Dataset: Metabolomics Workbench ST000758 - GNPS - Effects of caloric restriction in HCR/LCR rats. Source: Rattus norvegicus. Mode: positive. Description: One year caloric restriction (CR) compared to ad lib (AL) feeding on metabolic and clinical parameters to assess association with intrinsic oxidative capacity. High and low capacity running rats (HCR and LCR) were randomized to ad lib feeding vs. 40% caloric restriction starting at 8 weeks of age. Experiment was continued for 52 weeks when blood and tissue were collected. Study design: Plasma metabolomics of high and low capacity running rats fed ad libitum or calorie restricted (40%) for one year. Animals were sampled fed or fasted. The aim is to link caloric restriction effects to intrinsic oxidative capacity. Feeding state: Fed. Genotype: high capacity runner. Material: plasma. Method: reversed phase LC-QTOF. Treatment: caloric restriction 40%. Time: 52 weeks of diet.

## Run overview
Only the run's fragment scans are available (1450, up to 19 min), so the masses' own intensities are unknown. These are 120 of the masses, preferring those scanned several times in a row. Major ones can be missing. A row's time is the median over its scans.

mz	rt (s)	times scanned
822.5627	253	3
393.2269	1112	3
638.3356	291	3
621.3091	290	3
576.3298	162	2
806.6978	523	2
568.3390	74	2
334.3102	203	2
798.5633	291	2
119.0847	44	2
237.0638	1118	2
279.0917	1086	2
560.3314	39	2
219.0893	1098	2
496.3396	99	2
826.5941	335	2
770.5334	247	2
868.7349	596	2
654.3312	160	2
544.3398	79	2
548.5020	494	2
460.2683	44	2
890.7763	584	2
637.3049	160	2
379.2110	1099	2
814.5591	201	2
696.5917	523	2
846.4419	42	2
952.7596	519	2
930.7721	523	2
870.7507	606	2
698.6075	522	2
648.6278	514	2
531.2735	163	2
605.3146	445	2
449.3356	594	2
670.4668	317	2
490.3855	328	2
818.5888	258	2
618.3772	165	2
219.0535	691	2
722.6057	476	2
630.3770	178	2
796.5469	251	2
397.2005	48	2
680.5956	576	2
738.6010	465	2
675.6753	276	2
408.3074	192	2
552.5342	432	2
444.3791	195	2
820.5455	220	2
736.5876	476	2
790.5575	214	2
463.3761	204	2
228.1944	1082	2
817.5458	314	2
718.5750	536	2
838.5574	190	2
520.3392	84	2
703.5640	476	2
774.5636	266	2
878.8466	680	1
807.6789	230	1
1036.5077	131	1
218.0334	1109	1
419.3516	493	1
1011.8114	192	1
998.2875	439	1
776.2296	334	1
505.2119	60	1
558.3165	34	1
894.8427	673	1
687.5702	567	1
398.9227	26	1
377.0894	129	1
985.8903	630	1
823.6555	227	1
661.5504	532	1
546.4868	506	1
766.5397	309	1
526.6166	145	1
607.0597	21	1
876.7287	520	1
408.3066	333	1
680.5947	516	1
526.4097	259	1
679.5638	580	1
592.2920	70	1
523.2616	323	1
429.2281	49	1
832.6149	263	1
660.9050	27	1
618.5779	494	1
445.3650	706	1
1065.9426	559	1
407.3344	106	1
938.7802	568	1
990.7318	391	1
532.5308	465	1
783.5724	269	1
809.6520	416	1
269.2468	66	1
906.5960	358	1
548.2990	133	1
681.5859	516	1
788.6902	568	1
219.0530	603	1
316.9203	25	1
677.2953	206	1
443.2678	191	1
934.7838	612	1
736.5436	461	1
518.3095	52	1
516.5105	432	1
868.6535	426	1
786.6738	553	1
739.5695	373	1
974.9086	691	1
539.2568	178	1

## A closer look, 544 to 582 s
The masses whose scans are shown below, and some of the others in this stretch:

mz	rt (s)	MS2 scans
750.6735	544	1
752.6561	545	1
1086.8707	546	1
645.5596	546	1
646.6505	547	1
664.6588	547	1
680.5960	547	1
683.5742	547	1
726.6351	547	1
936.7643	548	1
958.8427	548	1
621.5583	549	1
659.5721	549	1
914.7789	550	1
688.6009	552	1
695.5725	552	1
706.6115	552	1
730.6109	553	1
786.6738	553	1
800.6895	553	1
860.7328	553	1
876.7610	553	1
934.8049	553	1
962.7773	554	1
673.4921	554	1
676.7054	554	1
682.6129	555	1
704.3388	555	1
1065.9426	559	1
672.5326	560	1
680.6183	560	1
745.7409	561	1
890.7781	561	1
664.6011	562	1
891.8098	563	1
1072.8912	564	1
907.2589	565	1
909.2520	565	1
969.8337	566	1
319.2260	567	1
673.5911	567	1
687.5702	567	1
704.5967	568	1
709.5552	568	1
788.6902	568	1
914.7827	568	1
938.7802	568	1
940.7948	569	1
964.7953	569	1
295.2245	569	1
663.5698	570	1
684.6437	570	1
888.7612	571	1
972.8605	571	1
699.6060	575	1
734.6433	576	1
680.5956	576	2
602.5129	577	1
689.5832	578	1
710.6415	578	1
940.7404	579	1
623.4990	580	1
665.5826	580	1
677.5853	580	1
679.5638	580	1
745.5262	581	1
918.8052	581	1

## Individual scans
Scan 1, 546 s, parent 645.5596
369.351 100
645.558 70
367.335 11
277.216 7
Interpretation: Tentatively the lipid CE 18:4 (C45H72O2, [M+H]+). Estimated probability 0.60.
Peak assignments:
  645.558 = C45H73O2+ precursor
  369.351 = C27H45+
  367.335 = C27H43+
  277.216 = C18H29O2+

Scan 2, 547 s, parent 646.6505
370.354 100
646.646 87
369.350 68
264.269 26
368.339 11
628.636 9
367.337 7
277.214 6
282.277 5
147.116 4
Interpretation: Tentative composition C43H84NO2+.

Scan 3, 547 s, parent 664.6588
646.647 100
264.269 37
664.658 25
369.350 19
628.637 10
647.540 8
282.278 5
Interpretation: Fragments are those of a ceramide. Mass fits Cer 18:1;O2/25:0, C43H85NO3, as [M+H]+.
Peak assignments:
  664.658 = C43H86NO3+ precursor
  646.647 = C43H84NO2+ (H2O lost)
  628.637 = C43H82NO+ (2 H2O lost)
  282.278 = C18H36NO+
  264.269 = C18H34N+

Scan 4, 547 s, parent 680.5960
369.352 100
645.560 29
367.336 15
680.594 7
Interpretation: Likely formula C45H74O3 ([M+NH4]+, ion C45H78NO3+). Estimated probability 0.99.
Peak assignments:
  680.594 = C45H78NO3+ precursor
  645.560 = C45H73O2+ (H2O + NH3 lost)
  369.352 = C27H45+
  367.336 = C27H43+

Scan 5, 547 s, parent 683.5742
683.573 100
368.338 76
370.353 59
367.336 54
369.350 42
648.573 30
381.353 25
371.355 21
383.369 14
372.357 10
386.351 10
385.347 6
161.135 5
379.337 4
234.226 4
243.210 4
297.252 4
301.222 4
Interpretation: Tentative composition C48H75O2+.

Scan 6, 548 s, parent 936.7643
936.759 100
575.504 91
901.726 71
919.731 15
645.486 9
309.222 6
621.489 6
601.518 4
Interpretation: Tentative composition C57H103NNaO7+. This ion alone may not settle the call. Estimated probability 0.89.
Peak assignments:
  936.759 = C57H103NNaO7+ precursor
  919.731 = C57H100NaO7+ (NH3 lost)
  621.489 = C39H66NaO4+
  309.222 = C22H29O+

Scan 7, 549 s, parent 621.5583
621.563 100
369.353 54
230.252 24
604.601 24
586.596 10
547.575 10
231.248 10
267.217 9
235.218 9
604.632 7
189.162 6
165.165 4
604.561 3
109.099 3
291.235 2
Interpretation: Likely the lipid CE 16:2 (C43H72O2, [M+H]+).

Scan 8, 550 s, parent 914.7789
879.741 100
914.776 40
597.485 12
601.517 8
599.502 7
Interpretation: Tentative composition C57H104NO7+.
Peak assignments:
  914.776 = C57H104NO7+ precursor
  879.741 = C57H99O6+ (H2O + NH3 lost)
  601.517 = C39H69O4+
  599.502 = C39H67O4+
  597.485 = C39H65O4+

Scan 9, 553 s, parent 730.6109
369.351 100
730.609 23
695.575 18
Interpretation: Likely the lipid CE 22:6;O (C49H76O3, [M+NH4]+). Estimated probability 0.85.
Peak assignments:
  730.609 = C49H80NO3+ precursor
  695.575 = C49H75O2+ (H2O + NH3 lost)
  369.351 = C27H45+

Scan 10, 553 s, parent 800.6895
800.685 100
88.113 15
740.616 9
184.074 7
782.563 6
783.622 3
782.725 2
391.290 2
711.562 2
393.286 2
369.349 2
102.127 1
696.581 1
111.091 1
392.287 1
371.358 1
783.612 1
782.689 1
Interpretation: Fragments with one fitting formula: 111.091 C6H11N2+, 102.127 C6H16N+.

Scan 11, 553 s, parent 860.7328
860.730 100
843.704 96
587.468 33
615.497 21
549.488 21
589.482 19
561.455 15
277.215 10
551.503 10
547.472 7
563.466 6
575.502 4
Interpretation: Tentative composition C53H98NO7+.
Peak assignments:
  860.730 = C53H98NO7+ precursor
  843.704 = C53H95O7+ (NH3 lost)
  615.497 = C39H67O5+
  589.482 = C37H65O5+
  587.468 = C37H63O5+
  575.502 = C37H67O4+
  563.466 = C35H63O5+
  551.503 = C35H67O4+
  549.488 = C35H65O4+
  547.472 = C35H63O4+
  277.215 = C18H29O2+

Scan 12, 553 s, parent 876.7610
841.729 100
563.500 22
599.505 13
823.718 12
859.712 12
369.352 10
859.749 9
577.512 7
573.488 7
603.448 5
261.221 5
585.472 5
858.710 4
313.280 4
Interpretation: Tentative composition C54H102NO7+.
Peak assignments:
  841.729 = C54H97O6+ (H2O + NH3 lost)
  823.718 = C54H95O5+ (2 H2O + NH3 lost)
  585.472 = C34H65O7+
  573.488 = C37H65O4+
  563.500 = C36H67O4+
  369.352 = C27H45+
  261.221 = C18H29O+

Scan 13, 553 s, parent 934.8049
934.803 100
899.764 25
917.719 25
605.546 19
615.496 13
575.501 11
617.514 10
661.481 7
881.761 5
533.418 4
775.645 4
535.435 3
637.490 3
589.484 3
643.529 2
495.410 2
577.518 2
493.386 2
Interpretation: Tentative composition C57H108NO8+. The call may need more than this one scan.

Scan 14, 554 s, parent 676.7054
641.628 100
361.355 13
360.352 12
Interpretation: Likely inorganic or metal-containing ion. Estimated probability 0.80.

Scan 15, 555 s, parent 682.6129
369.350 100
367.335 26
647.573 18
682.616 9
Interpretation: [M+NH4]+ of CE 18:2;O, C45H76O3. Estimated probability 0.96.
Peak assignments:
  682.616 = C45H80NO3+ precursor
  647.573 = C45H75O2+ (H2O + NH3 lost)
  369.350 = C27H45+
  367.335 = C27H43+

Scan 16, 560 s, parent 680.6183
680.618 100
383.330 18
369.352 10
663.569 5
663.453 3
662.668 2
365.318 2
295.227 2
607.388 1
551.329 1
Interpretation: Formula candidates: C42H82NO5+, score 0.14.

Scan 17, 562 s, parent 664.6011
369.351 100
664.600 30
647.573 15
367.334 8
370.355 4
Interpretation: cholesteryl ester; CE 18:3; C45H74O2; [M+NH4]+.
Peak assignments:
  664.600 = C45H78NO2+ precursor
  647.573 = C45H75O2+ (NH3 lost)
  369.351 = C27H45+
  367.334 = C27H43+

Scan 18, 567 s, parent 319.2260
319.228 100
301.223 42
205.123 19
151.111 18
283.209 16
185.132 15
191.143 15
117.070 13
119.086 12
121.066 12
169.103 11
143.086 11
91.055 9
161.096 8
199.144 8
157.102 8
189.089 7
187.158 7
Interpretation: Composition C20H31O3+; not identified further.

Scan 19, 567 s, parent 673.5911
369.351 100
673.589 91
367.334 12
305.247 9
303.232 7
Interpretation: Likely the lipid CE 20:4 (C47H76O2, [M+H]+). This scan alone may not settle the call. Estimated probability 0.85.
Peak assignments:
  673.589 = C47H77O2+ precursor
  369.351 = C27H45+
  367.334 = C27H43+
  305.247 = C20H33O2+
  303.232 = C20H31O2+

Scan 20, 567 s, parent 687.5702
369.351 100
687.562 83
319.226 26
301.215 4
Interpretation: Formula candidates: C47H75O3+, score 0.63. The first would be C47H74O3 as [M+H]+. If C47H75O3+: fragments: 369.351 C27H45+, 319.226 C20H31O3+, 301.215 C20H29O2+.

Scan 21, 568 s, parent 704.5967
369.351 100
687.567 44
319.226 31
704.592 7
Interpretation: Likely the lipid CE 20:5;O (C47H74O3, [M+NH4]+). Estimated probability 0.88.
Peak assignments:
  704.592 = C47H78NO3+ precursor
  369.351 = C27H45+
  319.226 = C20H31O3+

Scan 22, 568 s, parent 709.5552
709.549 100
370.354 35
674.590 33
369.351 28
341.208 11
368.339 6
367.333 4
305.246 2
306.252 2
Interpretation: Composition C47H74NaO3+; not identified further. This ion alone may not settle the call.

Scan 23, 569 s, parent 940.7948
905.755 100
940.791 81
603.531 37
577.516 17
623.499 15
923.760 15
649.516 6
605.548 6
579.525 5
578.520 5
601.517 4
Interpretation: Tentative composition C59H106NO7+.
Peak assignments:
  940.791 = C59H106NO7+ precursor
  905.755 = C59H101O6+ (H2O + NH3 lost)
  605.548 = C39H73O4+
  601.517 = C39H69O4+
  577.516 = C37H69O4+

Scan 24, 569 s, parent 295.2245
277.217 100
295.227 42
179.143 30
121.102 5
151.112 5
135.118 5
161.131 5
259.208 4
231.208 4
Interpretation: Tentatively the lipid FA 18:3;O (C18H30O3, [M+H]+). This scan alone may not settle the call. Estimated probability 0.58.
Peak assignments:
  295.227 = C18H31O3+ precursor
  277.217 = C18H29O2+ (H2O lost)
  179.143 = C12H19O+
  151.112 = C10H15O+
  121.102 = C9H13+

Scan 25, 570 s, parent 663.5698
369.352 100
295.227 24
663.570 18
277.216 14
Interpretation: Likely formula C45H74O3 ([M+H]+, ion C45H75O3+). Estimated probability 1.00. Likely class: Steroids and steroid derivatives.
Peak assignments:
  663.570 = C45H75O3+ precursor
  369.352 = C27H45+
  295.227 = C18H31O3+
  277.216 = C18H29O2+
Candidates for C45H74O3 [M+H]+, with the chance of each:
  0.14 CCCCCc1oc(CCCCCCC(=O)OC2CCC3(C)C(=CCC4C3CCC3(C)C(C(C)CCCC(C)C)CCC43)C2)c(C)c1C
  0.86 none of these

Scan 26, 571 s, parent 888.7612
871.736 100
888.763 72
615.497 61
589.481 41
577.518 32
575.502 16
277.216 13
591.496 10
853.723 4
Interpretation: Likely formula C55H98O7 ([M+NH4]+, ion C55H102NO7+). Estimated probability 1.00.
Peak assignments:
  888.763 = C55H102NO7+ precursor
  871.736 = C55H99O7+ (NH3 lost)
  853.723 = C55H97O6+ (H2O + NH3 lost)
  615.497 = C39H67O5+
  591.496 = C37H67O5+
  589.481 = C37H65O5+
  577.518 = C37H69O4+
  575.502 = C37H67O4+
  277.216 = C18H29O2+

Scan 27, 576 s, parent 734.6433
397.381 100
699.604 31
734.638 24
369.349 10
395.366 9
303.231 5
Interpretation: Likely formula C49H80O3 ([M+NH4]+, ion C49H84NO3+). Estimated probability 0.96. Likely class: Steroids and steroid derivatives.
Peak assignments:
  734.638 = C49H84NO3+ precursor
  699.604 = C49H79O2+ (H2O + NH3 lost)
  397.381 = C29H49+
  395.366 = C29H47+
  303.231 = C20H31O2+
Candidates for C49H80O3 [M+NH4]+, with the chance of each:
  0.06 CCCCCC=CCC=CCC=CC=CC(O)CCCC(=O)OC1CCC2(C)C(=CCC3C2CCC2(C)C(C(C)CCC(CC)C(C)C)CCC32)C1 (in silico)
  0.04 CCCCCC(O)C=CC=CCC=CCC=CCCCC(=O)OC1CCC2(C)C(=CCC3C2CCC2(C)C(C(C)CCC(CC)C(C)C)CCC32)C1 (in silico)
  0.90 none of these

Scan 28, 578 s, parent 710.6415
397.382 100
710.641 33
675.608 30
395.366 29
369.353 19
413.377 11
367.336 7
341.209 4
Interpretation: Likely formula C47H80O3 ([M+NH4]+, ion C47H84NO3+). Estimated probability 0.97. Likely class: Steroids and steroid derivatives.
Peak assignments:
  710.641 = C47H84NO3+ precursor
  675.608 = C47H79O2+ (H2O + NH3 lost)
  413.377 = C29H49O+
  397.382 = C29H49+
  395.366 = C29H47+
  369.353 = C27H45+
  367.336 = C27H43+
Candidates for C47H80O3 [M+NH4]+, with the chance of each:
  0.07 CCC=CCC=CCC=CCCCCCCCC(=O)OC1(O)CCCC2CCC3C4CCC(C(C)CCC(CC)C(C)C)C4(C)CCC3C21C
  0.06 CCCCCC=CC=CC(O)CCCCCCCC(=O)OC1CCC2(C)C(=CCC3C2CCC2(C)C(C(C)CCC(CC)C(C)C)CCC32)C1 (in silico)
  0.05 CCCCCC(O)C=CC=CCCCCCCCC(=O)OC1CCC2(C)C(=CCC3C2CCC2(C)C(C(C)CCC(CC)C(C)C)CCC32)C1 (in silico)
  0.04 CCCCCC1OC1CC=CCCCCCCCC(=O)OC1CCC2(C)C(=CCC3C2CCC2(C)C(C(C)CCC(CC)C(C)C)CCC32)C1 (in silico)
  0.78 none of these

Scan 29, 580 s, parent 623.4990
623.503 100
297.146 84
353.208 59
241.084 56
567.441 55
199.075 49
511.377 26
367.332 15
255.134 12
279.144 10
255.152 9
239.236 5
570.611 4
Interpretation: Tentative composition C41H67O4+. This ion alone may not settle the call.

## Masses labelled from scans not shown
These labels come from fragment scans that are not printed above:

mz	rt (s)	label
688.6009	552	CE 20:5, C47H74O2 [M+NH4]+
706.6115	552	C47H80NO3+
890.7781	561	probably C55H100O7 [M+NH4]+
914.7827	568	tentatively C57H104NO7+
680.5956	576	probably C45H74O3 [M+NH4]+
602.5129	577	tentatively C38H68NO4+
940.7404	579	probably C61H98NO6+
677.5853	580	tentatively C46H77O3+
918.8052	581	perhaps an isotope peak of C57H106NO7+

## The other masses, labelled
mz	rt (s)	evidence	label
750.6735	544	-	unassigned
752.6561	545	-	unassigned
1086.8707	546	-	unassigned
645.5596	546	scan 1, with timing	tentatively CE 18:4, C45H72O2 [M+H]+, though it may just be [M+H-H2O]+ of the molecule that gives 680.5960 (C45H74O3)
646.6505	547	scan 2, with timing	probably [M+H-H2O]+ of the molecule that gives 664.6588 (Cer 18:1;O2/25:0)
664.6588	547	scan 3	Cer 18:1;O2/25:0, C43H85NO3 [M+H]+
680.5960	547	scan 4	probably C45H74O3 [M+NH4]+
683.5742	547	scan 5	tentatively C48H75O2+
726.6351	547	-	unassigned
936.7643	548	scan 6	tentatively C57H103NNaO7+
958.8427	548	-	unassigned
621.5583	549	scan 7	likely CE 16:2, C43H72O2 [M+H]+
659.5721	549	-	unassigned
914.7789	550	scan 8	tentatively C57H104NO7+
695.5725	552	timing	probably [M+H-H2O]+ of the molecule that gives 730.6109 (likely CE 22:6;O)
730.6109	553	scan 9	likely CE 22:6;O, C49H76O3 [M+NH4]+
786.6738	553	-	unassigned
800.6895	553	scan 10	unassigned
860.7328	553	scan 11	tentatively C53H98NO7+
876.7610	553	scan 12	tentatively C54H102NO7+
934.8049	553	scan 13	tentatively C57H108NO8+
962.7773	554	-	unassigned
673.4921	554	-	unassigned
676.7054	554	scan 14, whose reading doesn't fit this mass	unassigned
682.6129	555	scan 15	CE 18:2;O, C45H76O3 [M+NH4]+
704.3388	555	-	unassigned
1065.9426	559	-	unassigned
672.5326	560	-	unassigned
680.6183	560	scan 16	unassigned
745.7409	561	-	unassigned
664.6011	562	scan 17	CE 18:3, C45H74O2 [M+NH4]+
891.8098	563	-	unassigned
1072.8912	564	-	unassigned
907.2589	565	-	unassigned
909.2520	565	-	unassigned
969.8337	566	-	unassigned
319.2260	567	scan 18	probably C20H31O3+
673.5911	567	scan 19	likely CE 20:4, C47H76O2 [M+H]+
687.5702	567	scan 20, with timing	probably [M+H]+ of the molecule that gives 704.5967 (likely CE 20:5;O)
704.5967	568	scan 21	likely CE 20:5;O, C47H74O3 [M+NH4]+
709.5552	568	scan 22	probably C47H74NaO3+
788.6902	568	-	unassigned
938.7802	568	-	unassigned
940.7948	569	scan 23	tentatively C59H106NO7+
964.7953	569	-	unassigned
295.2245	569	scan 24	tentatively FA 18:3;O, C18H30O3 [M+H]+
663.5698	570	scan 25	probably C45H74O3 [M+H]+
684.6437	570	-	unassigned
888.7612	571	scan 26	probably C55H98O7 [M+NH4]+
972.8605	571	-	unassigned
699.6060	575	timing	probably [M+H-H2O]+ of the molecule that gives 734.6433 (C49H80O3)
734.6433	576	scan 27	probably C49H80O3 [M+NH4]+
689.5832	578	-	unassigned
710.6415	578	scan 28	probably C47H80O3 [M+NH4]+
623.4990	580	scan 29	tentatively C41H67O4+
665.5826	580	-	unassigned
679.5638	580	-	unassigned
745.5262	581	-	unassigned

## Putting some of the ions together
- At 547 s, 2 masses probably come from one molecule, Cer 18:1;O2/25:0 (C43H85NO3): 664.6588 [M+H]+ and 646.6505 [M+H-H2O]+.
- At 553 s, 2 masses probably come from one molecule, likely CE 22:6;O (C49H76O3): 730.6109 [M+NH4]+ and 695.5725 [M+H-H2O]+.
- At 568 s, 2 masses probably come from one molecule, likely CE 20:5;O (C47H74O3): 704.5967 [M+NH4]+ and 687.5702 [M+H]+.
- At 576 s, 2 masses probably come from one molecule, C49H80O3: 734.6433 [M+NH4]+ and 699.6060 [M+H-H2O]+.